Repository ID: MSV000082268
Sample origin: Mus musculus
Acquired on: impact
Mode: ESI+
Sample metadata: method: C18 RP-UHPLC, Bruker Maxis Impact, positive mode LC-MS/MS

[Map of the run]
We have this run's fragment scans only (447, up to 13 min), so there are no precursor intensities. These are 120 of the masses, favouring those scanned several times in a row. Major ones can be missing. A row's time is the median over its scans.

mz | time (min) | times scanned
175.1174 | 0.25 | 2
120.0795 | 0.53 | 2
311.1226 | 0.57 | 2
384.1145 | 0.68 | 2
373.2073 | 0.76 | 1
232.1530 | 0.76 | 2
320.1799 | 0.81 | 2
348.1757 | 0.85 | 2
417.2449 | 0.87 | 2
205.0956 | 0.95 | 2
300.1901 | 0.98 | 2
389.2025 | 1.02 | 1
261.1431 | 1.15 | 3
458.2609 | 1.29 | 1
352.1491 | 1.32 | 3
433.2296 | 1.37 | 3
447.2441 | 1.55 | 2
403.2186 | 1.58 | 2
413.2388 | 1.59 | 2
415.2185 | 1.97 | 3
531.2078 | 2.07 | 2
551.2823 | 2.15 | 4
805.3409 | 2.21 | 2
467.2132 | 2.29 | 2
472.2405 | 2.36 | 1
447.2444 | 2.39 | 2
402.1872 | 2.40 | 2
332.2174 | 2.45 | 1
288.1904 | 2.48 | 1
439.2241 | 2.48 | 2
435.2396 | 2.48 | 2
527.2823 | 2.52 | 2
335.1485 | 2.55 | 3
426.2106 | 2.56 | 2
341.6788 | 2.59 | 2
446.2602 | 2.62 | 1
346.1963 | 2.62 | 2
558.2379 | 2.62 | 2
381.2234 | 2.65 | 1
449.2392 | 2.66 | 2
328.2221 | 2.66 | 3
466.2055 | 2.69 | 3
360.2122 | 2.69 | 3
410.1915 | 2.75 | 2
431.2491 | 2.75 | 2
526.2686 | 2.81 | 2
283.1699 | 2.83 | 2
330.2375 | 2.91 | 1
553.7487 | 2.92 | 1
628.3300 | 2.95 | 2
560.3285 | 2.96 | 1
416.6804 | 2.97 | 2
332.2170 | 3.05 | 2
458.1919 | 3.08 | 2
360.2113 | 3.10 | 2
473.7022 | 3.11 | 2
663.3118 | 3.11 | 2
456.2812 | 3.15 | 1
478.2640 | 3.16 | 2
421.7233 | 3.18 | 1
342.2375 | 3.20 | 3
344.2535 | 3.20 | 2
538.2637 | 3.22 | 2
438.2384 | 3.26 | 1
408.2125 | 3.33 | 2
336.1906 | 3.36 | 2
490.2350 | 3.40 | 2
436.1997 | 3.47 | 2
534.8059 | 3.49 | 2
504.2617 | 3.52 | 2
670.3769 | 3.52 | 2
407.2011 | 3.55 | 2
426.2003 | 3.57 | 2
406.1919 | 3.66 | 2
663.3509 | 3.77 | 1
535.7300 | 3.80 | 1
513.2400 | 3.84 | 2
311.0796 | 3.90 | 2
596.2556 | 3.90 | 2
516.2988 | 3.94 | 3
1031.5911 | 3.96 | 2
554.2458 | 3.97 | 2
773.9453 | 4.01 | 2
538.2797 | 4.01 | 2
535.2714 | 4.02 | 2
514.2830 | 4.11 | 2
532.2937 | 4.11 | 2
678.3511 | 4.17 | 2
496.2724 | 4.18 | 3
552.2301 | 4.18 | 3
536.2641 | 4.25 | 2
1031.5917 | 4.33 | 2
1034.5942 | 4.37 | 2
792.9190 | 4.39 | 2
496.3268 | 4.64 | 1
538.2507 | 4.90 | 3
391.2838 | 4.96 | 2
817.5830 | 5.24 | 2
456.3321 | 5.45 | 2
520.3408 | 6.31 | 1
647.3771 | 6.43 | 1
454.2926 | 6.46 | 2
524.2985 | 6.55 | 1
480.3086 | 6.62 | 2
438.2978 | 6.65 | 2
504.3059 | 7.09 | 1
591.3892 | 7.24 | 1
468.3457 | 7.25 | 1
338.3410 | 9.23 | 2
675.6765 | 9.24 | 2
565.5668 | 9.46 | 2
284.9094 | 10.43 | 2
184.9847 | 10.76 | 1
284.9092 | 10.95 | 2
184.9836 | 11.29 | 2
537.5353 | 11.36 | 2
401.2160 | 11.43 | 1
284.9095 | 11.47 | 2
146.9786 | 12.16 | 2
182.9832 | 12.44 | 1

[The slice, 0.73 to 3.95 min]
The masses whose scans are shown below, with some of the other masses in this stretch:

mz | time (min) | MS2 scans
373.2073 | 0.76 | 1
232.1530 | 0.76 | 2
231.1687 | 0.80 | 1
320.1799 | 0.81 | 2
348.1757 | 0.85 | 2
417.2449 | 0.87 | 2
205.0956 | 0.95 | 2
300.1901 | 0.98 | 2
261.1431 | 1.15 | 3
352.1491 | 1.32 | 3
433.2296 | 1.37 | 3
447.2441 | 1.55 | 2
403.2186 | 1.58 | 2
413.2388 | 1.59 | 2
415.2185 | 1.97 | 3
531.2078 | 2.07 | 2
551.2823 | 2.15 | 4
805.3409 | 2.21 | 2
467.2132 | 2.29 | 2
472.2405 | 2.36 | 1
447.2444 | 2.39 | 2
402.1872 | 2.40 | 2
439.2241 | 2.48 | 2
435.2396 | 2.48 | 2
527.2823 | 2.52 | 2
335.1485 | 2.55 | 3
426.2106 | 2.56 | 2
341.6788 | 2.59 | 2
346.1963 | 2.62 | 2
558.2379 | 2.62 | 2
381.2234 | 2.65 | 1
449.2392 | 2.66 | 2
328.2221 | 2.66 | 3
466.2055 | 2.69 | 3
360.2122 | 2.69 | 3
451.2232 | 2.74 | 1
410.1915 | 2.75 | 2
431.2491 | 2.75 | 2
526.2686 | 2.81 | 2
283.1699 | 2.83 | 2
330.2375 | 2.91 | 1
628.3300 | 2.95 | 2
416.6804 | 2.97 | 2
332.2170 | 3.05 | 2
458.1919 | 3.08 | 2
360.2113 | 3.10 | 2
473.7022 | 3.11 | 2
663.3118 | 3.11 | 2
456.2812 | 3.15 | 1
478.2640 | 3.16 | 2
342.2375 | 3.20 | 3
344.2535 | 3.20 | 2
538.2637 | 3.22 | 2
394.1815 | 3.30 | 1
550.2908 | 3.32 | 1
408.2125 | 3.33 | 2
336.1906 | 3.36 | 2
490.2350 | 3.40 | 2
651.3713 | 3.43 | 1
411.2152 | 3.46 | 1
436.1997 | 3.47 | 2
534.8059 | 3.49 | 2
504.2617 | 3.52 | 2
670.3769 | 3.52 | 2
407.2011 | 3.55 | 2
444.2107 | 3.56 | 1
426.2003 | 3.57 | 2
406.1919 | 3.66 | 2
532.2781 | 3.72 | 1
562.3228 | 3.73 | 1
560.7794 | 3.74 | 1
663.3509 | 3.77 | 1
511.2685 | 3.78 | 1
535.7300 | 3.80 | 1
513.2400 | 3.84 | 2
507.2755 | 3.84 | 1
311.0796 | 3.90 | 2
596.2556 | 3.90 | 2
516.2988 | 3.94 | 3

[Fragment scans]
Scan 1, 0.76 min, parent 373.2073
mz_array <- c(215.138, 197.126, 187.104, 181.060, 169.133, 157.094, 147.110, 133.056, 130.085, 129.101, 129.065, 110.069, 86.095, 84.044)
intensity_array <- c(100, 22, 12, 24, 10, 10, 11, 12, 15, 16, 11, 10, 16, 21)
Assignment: C16H29N4O6+; most likely C16H28N4O6 as [M+H]+. No structure assigned.

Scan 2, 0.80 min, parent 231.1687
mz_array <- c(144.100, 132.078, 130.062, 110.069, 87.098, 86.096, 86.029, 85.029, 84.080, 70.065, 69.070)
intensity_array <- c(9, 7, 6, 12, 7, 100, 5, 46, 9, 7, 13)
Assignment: Tentatively ValylIsoleucine, CCC(C)C(NC(=O)C(N)C(C)C)C(=O)O or a related isomer (C11H22N2O3, [M+H]+). Likely class: Carboxylic acids and derivatives.

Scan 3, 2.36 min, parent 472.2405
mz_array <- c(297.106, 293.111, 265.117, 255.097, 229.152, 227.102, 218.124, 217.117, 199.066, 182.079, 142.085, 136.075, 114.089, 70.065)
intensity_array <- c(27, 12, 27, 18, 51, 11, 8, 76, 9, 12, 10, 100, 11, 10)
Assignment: C20H34N5O8+; most likely C20H33N5O8 as [M+H]+. No structure assigned. This scan alone may not settle the call.
Structure candidates for C20H33N5O8 [M+H]+, most likely first: CC(=O)NC(C(=O)NC(CC(N)=O)C(=O)N1CCCC1C(=O)NC(C(=O)O)C(C)O)C(C)C (in silico) (0.12); something else (0.88)

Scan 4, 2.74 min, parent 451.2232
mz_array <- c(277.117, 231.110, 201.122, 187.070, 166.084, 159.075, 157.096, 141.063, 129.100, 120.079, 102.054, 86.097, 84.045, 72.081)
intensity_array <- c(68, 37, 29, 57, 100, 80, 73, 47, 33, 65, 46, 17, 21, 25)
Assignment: Fragments with one fitting formula: 159.075 C6H11N2O3+, 102.054 C4H8NO2+, 84.045 C4H6NO+, 72.081 C4H10N+.

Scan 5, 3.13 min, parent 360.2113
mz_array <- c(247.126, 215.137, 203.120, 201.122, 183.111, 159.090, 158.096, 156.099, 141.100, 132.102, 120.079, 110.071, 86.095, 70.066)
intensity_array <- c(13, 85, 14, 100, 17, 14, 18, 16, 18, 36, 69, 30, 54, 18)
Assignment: Tentatively Asp-Ile-Leu, CCC(C)C(NC(=O)C(N)CC(=O)O)C(=O)NC(CC(C)C)C(=O)O or a related isomer (C16H29N3O6, [M+H]+).

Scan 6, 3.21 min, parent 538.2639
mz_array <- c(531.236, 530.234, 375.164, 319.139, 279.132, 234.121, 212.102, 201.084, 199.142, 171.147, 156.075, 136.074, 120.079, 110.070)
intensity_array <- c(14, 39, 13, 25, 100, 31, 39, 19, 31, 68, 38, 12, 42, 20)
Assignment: Unassigned.

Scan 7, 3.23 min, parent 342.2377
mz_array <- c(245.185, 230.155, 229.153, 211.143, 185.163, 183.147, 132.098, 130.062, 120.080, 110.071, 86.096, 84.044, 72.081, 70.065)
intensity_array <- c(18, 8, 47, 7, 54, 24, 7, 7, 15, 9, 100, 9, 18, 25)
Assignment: C17H32N3O4+; most likely C17H31N3O4 as [M+H]+. No structure assigned. This scan alone may not settle the call.

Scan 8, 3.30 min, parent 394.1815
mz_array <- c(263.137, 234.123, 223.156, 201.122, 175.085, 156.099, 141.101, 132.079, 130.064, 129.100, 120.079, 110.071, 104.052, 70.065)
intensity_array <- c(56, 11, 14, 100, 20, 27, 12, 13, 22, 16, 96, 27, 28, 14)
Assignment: C19H28N3O4S+; most likely C19H27N3O4S as [M+H]+. No structure assigned.
Structure candidates for C19H27N3O4S [M+H]+, most likely first: Met-Pro-Phe, CSCCC(N)C(=O)N1CCCC1C(=O)NC(Cc1ccccc1)C(=O)O (0.47); Met-Phe-Pro, CSCCC(N)C(=O)NC(Cc1ccccc1)C(=O)N1CCCC1C(=O)O (0.04); something else (0.49)

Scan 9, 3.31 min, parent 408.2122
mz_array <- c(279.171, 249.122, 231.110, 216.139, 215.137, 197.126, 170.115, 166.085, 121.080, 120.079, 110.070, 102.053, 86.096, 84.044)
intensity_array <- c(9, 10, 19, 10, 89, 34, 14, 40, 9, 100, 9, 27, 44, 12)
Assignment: Tentatively Glu-Ile-Phe, CCC(C)C(NC(=O)C(N)CCC(=O)O)C(=O)NC(Cc1ccccc1)C(=O)O or a related isomer (C20H29N3O6, [M+H]+). Likely class: Polypeptides.

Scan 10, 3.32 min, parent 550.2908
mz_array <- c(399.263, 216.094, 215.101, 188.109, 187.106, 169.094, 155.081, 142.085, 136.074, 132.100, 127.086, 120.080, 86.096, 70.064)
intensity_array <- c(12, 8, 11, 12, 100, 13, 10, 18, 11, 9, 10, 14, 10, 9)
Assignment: Fragments with one fitting formula: 86.096 C5H12N+, 70.064 C4H8N+.

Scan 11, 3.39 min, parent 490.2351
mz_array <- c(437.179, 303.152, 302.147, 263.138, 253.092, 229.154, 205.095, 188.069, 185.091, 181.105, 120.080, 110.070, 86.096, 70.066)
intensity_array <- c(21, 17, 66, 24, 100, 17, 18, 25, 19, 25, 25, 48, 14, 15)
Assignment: Fragments with one fitting formula: 86.096 C5H12N+, 70.066 C4H8N+.

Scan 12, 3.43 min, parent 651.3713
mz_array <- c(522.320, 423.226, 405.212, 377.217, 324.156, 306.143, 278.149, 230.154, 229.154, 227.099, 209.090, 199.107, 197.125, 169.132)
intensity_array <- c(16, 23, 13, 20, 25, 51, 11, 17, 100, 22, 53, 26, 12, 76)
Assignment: Ion formula probably C31H51N6O9+.

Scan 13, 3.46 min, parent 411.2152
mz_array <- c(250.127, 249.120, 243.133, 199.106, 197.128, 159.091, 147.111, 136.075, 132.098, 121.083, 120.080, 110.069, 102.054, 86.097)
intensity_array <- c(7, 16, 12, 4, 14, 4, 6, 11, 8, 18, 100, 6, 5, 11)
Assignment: Fragments with one fitting formula: 102.054 C4H8NO2+, 86.097 C5H12N+.

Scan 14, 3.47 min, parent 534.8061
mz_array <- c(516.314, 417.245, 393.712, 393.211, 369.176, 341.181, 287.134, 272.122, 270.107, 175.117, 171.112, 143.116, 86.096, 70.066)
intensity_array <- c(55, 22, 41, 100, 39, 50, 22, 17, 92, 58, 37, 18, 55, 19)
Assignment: Fragments with one fitting formula: 86.096 C5H12N+, 70.066 C4H8N+.

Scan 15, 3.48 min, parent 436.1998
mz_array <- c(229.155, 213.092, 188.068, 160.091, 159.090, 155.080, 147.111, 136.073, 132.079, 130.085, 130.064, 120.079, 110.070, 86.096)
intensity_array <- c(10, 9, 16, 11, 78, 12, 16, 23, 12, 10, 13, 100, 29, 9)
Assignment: Fragments with one fitting formula: 159.090 C10H11N2+, 147.111 C6H15N2O2+, 130.064 C9H8N+, 86.096 C5H12N+.

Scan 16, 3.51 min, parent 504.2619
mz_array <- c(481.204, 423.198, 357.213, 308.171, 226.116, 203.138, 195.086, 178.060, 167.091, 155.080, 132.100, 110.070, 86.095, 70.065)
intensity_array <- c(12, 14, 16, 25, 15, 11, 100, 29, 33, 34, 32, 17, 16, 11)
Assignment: Ion formula probably C21H38N5O9+. This spectrum alone may not be enough to confirm it.

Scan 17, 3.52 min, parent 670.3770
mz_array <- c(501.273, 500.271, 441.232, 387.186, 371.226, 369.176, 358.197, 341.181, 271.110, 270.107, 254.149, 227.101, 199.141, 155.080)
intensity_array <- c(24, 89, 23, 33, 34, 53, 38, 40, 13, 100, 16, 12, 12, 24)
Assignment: Unknown.

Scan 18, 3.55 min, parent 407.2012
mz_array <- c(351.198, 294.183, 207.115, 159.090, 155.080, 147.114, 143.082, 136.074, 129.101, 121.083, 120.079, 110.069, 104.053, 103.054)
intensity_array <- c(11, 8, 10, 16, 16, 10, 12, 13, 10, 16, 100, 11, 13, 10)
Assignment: Fragments with one fitting formula: 103.054 C8H7+.

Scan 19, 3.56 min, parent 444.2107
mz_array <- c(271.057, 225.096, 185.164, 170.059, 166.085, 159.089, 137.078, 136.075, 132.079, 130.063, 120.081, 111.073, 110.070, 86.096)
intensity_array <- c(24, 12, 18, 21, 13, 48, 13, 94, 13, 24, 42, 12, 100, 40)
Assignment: Fragments with one fitting formula: 86.096 C5H12N+.

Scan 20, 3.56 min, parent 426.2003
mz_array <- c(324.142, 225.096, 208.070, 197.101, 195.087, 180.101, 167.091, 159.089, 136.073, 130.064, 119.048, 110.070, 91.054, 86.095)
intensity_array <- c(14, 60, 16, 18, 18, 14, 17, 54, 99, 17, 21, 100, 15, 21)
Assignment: Fragments with one fitting formula: 130.064 C9H8N+, 91.054 C7H7+, 86.095 C5H12N+.

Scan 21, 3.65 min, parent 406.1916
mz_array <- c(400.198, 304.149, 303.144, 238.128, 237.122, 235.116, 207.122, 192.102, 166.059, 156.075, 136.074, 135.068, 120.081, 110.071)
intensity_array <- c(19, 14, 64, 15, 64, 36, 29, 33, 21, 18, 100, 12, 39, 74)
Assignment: Not annotated.

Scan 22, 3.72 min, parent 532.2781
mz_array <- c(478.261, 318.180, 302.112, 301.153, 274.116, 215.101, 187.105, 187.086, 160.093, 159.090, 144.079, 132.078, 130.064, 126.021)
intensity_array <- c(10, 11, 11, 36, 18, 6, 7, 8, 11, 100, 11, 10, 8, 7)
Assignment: C26H38N5O7+; most likely C26H37N5O7 as [M+H]+. No structure assigned. Likely class: Polypeptides.
Structure candidates for C26H37N5O7 [M+H]+, most likely first: CCC(C)C(NC(=O)C(Cc1c[nH]c2ccccc12)NC(=O)C(CC(=O)O)NC(=O)C(N)C(C)C)C(=O)O (in silico) (0.08); CC(C)CC(NC(=O)C(Cc1c[nH]c2ccccc12)NC(=O)C(CC(=O)O)NC(=O)C(N)C(C)C)C(=O)O (in silico) (0.04); something else (0.88)

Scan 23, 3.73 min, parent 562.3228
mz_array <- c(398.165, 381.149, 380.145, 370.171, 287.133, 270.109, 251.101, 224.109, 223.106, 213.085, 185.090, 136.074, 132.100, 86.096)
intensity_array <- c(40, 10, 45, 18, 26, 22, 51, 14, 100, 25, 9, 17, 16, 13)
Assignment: C28H44N5O7+; most likely C28H43N5O7 as [M+H]+. No structure assigned. Likely class: Polypeptides. This scan alone may not settle the call.

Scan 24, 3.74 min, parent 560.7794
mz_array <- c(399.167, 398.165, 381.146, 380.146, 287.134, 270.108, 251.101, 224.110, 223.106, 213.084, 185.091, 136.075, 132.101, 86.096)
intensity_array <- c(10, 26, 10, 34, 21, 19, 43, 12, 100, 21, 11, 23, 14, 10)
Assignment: Fragments with one fitting formula: 86.096 C5H12N+.

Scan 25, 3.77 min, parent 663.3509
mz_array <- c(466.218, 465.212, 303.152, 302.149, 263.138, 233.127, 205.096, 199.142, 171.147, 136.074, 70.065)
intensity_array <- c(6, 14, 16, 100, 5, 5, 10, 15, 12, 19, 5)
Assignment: [M+H]+ of C35H46N6O7; probably Tynorphin, CC(C)C(N)C(=O)NC(C(=O)NC(Cc1ccc(O)cc1)C(=O)N1CCCC1C(=O)NC(Cc1c[nH]c2ccccc12)C(=O)O)C(C)C or a near isomer.

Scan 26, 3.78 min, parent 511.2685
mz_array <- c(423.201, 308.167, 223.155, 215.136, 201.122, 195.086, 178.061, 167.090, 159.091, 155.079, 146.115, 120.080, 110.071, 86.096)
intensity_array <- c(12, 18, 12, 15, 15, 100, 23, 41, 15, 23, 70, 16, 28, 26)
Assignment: Fragments with one fitting formula: 86.096 C5H12N+.

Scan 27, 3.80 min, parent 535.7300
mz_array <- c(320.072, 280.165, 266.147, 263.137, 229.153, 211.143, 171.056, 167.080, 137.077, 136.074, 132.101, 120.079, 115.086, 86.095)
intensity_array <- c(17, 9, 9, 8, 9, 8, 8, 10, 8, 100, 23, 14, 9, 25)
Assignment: Fragments with one fitting formula: 115.086 C5H11N2O+, 86.095 C5H12N+.

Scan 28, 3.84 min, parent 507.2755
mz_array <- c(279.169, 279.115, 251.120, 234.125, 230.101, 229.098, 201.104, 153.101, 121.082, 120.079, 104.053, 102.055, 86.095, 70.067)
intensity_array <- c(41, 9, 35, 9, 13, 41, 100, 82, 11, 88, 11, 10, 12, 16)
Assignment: Fragments with one fitting formula: 102.055 C4H8NO2+, 86.095 C5H12N+.

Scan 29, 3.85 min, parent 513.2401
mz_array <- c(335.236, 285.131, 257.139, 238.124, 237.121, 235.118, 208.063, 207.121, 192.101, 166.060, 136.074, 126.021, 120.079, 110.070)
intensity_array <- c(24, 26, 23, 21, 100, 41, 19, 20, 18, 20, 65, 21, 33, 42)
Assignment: No annotation.

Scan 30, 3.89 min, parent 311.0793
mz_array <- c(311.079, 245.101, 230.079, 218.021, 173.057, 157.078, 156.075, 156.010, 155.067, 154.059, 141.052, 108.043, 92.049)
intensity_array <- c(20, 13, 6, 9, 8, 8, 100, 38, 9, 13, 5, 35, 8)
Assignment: [M+H]+ of C12H14N4O4S, probably Sulfadimethoxine, COc1cc(NS(=O)(=O)c2ccc(N)cc2)nc(OC)n1. Likely class: Benzene and substituted derivatives.
Structure candidates for C12H14N4O4S [M+H]+, most likely first: Sulfadimethoxine, COc1cc(NS(=O)(=O)c2ccc(N)cc2)nc(OC)n1 (0.79); sulphamoprine, COc1cc(OC)nc(NS(=O)(=O)c2ccc(N)cc2)n1 (0.09); Sulfadoxine, COc1ncnc(NS(=O)(=O)c2ccc(N)cc2)c1OC (0.05); something else (0.07)

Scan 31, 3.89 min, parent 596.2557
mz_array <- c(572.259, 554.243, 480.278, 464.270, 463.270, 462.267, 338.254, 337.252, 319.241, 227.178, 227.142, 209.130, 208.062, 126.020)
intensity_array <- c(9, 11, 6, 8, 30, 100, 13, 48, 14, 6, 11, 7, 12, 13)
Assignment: Tentatively 3-Sulfocholyltaurine, CC(CCC(=O)NCCS(=O)(=O)O)C1CCC2C3C(O)CC4CC(OS(=O)(=O)O)CCC4(C)C3CC(O)C12C or a related isomer (C26H45NO10S2, [M+H]+). Likely class: Steroids and steroid derivatives.
Structure candidates for C26H45NO10S2 [M+H]+, most likely first: 3-Sulfocholyltaurine, CC(CCC(=O)NCCS(=O)(=O)O)C1CCC2C3C(O)CC4CC(OS(=O)(=O)O)CCC4(C)C3CC(O)C12C (0.40); CC(CCC(=O)NCCS(=O)(=O)O)C1CCC2C3C(OS(=O)(=O)O)CC4CC(O)CCC4(C)C3CC(O)C12C (0.13); CC(CCC(=O)NCCS(=O)(=O)O)C1CCC2C3C(OS(=O)(=O)O)C(O)C4CC(O)CCC4(C)C3CCC12C (0.06); something else (0.41)

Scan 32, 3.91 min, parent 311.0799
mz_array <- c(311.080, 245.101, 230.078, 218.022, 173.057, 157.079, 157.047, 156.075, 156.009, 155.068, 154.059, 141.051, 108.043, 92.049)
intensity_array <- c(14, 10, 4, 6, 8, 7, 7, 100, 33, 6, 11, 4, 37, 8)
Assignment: [M+H]+ of C12H14N4O4S, probably Sulfadimethoxine, COc1cc(NS(=O)(=O)c2ccc(N)cc2)nc(OC)n1.
Structure candidates for C12H14N4O4S [M+H]+, most likely first: Sulfadimethoxine, COc1cc(NS(=O)(=O)c2ccc(N)cc2)nc(OC)n1 (0.79); sulphamoprine, COc1cc(OC)nc(NS(=O)(=O)c2ccc(N)cc2)n1 (0.09); Sulfadoxine, COc1ncnc(NS(=O)(=O)c2ccc(N)cc2)c1OC (0.05); something else (0.07)

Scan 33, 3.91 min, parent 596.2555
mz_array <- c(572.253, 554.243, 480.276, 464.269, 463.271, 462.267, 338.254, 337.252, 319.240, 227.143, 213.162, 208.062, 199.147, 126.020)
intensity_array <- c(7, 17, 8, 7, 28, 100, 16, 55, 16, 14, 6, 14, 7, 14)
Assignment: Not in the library, but it fragments like a known compound (CC(CCC(=O)O)C1CCC2C3C(O)CC4CC(OS(=O)(=O)O)CCC4(C)C3CC(O)C12C) offset by +107.0041 = +C2H5NO2S. Formula C26H45NO10S2, [M+H]+. The formula is firmer than the structure.

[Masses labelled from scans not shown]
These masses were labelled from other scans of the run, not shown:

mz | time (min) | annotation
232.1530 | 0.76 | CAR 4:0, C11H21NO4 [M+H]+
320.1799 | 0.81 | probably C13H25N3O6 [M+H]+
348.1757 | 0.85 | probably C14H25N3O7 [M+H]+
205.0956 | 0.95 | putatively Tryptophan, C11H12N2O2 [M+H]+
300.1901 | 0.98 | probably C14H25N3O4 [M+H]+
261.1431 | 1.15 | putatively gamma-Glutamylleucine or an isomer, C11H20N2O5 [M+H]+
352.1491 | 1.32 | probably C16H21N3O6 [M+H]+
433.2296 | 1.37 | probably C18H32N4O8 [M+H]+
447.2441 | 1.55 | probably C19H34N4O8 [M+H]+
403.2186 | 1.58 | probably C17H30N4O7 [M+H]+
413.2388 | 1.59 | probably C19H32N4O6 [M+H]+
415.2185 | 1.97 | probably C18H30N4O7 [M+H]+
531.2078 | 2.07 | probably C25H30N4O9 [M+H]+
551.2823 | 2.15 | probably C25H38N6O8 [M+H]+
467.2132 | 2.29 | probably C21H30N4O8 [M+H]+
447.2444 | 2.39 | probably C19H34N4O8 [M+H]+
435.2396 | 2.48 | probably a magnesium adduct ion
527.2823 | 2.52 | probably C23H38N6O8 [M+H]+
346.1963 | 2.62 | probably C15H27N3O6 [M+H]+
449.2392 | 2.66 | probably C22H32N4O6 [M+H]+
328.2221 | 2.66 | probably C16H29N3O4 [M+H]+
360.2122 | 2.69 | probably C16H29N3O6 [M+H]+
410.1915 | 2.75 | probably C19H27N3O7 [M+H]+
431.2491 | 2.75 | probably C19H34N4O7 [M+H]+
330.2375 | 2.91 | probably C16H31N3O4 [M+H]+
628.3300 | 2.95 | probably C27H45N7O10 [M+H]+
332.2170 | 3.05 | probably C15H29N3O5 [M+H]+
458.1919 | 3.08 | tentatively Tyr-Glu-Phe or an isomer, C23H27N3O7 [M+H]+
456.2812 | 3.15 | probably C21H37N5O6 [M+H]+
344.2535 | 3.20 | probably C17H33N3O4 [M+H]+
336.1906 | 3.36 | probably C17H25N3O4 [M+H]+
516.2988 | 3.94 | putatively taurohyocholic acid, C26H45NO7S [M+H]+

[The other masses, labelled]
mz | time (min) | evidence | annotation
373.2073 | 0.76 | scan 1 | probably C16H28N4O6 [M+H]+
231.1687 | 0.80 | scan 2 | tentatively ValylIsoleucine or an isomer, C11H22N2O3 [M+H]+
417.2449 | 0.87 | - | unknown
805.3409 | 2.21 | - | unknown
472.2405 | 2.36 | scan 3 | probably C20H33N5O8 [M+H]+
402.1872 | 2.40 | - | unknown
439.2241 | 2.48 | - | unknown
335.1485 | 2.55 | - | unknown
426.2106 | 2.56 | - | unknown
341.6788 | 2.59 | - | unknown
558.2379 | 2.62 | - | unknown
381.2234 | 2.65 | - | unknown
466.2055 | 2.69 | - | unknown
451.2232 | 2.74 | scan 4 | unknown
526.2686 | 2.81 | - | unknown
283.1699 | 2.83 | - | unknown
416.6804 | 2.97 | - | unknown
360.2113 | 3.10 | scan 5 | tentatively Asp-Ile-Leu or an isomer, C16H29N3O6 [M+H]+
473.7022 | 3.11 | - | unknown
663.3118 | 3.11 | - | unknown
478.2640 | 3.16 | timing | probably [M+Na]+ of the molecule that gives 456.2812 (C21H37N5O6)
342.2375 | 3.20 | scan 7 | probably C17H31N3O4 [M+H]+
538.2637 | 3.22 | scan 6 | unknown
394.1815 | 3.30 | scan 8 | probably C19H27N3O4S [M+H]+
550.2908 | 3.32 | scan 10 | unknown
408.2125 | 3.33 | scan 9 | tentatively Glu-Ile-Phe or an isomer, C20H29N3O6 [M+H]+
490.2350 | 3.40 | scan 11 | unknown
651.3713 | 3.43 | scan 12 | tentatively C31H51N6O9+
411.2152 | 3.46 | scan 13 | unknown
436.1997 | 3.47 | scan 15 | unknown
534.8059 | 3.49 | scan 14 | unknown
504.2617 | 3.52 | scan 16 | tentatively C21H38N5O9+
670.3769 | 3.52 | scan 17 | unknown
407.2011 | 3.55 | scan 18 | unknown
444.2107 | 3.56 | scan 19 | unknown
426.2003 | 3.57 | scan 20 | unknown
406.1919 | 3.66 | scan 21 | unknown
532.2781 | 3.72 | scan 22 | probably C26H37N5O7 [M+H]+
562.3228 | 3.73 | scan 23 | probably C28H43N5O7 [M+H]+
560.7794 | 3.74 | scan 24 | unknown
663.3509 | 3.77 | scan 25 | likely Tynorphin or an isomer, C35H46N6O7 [M+H]+
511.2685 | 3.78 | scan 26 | unknown
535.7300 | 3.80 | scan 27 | unknown
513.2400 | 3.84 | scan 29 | unknown
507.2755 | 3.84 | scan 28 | unknown
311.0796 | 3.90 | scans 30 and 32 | likely Sulfadimethoxine, C12H14N4O4S [M+H]+, often an added standard
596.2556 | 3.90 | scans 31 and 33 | tentatively 3-Sulfocholyltaurine or an isomer, C26H45NO10S2 [M+H]+

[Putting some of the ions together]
- At 3.15 min, 2 masses probably come from one molecule, C21H37N5O6: 456.2812 [M+H]+ and 478.2640 [M+Na]+.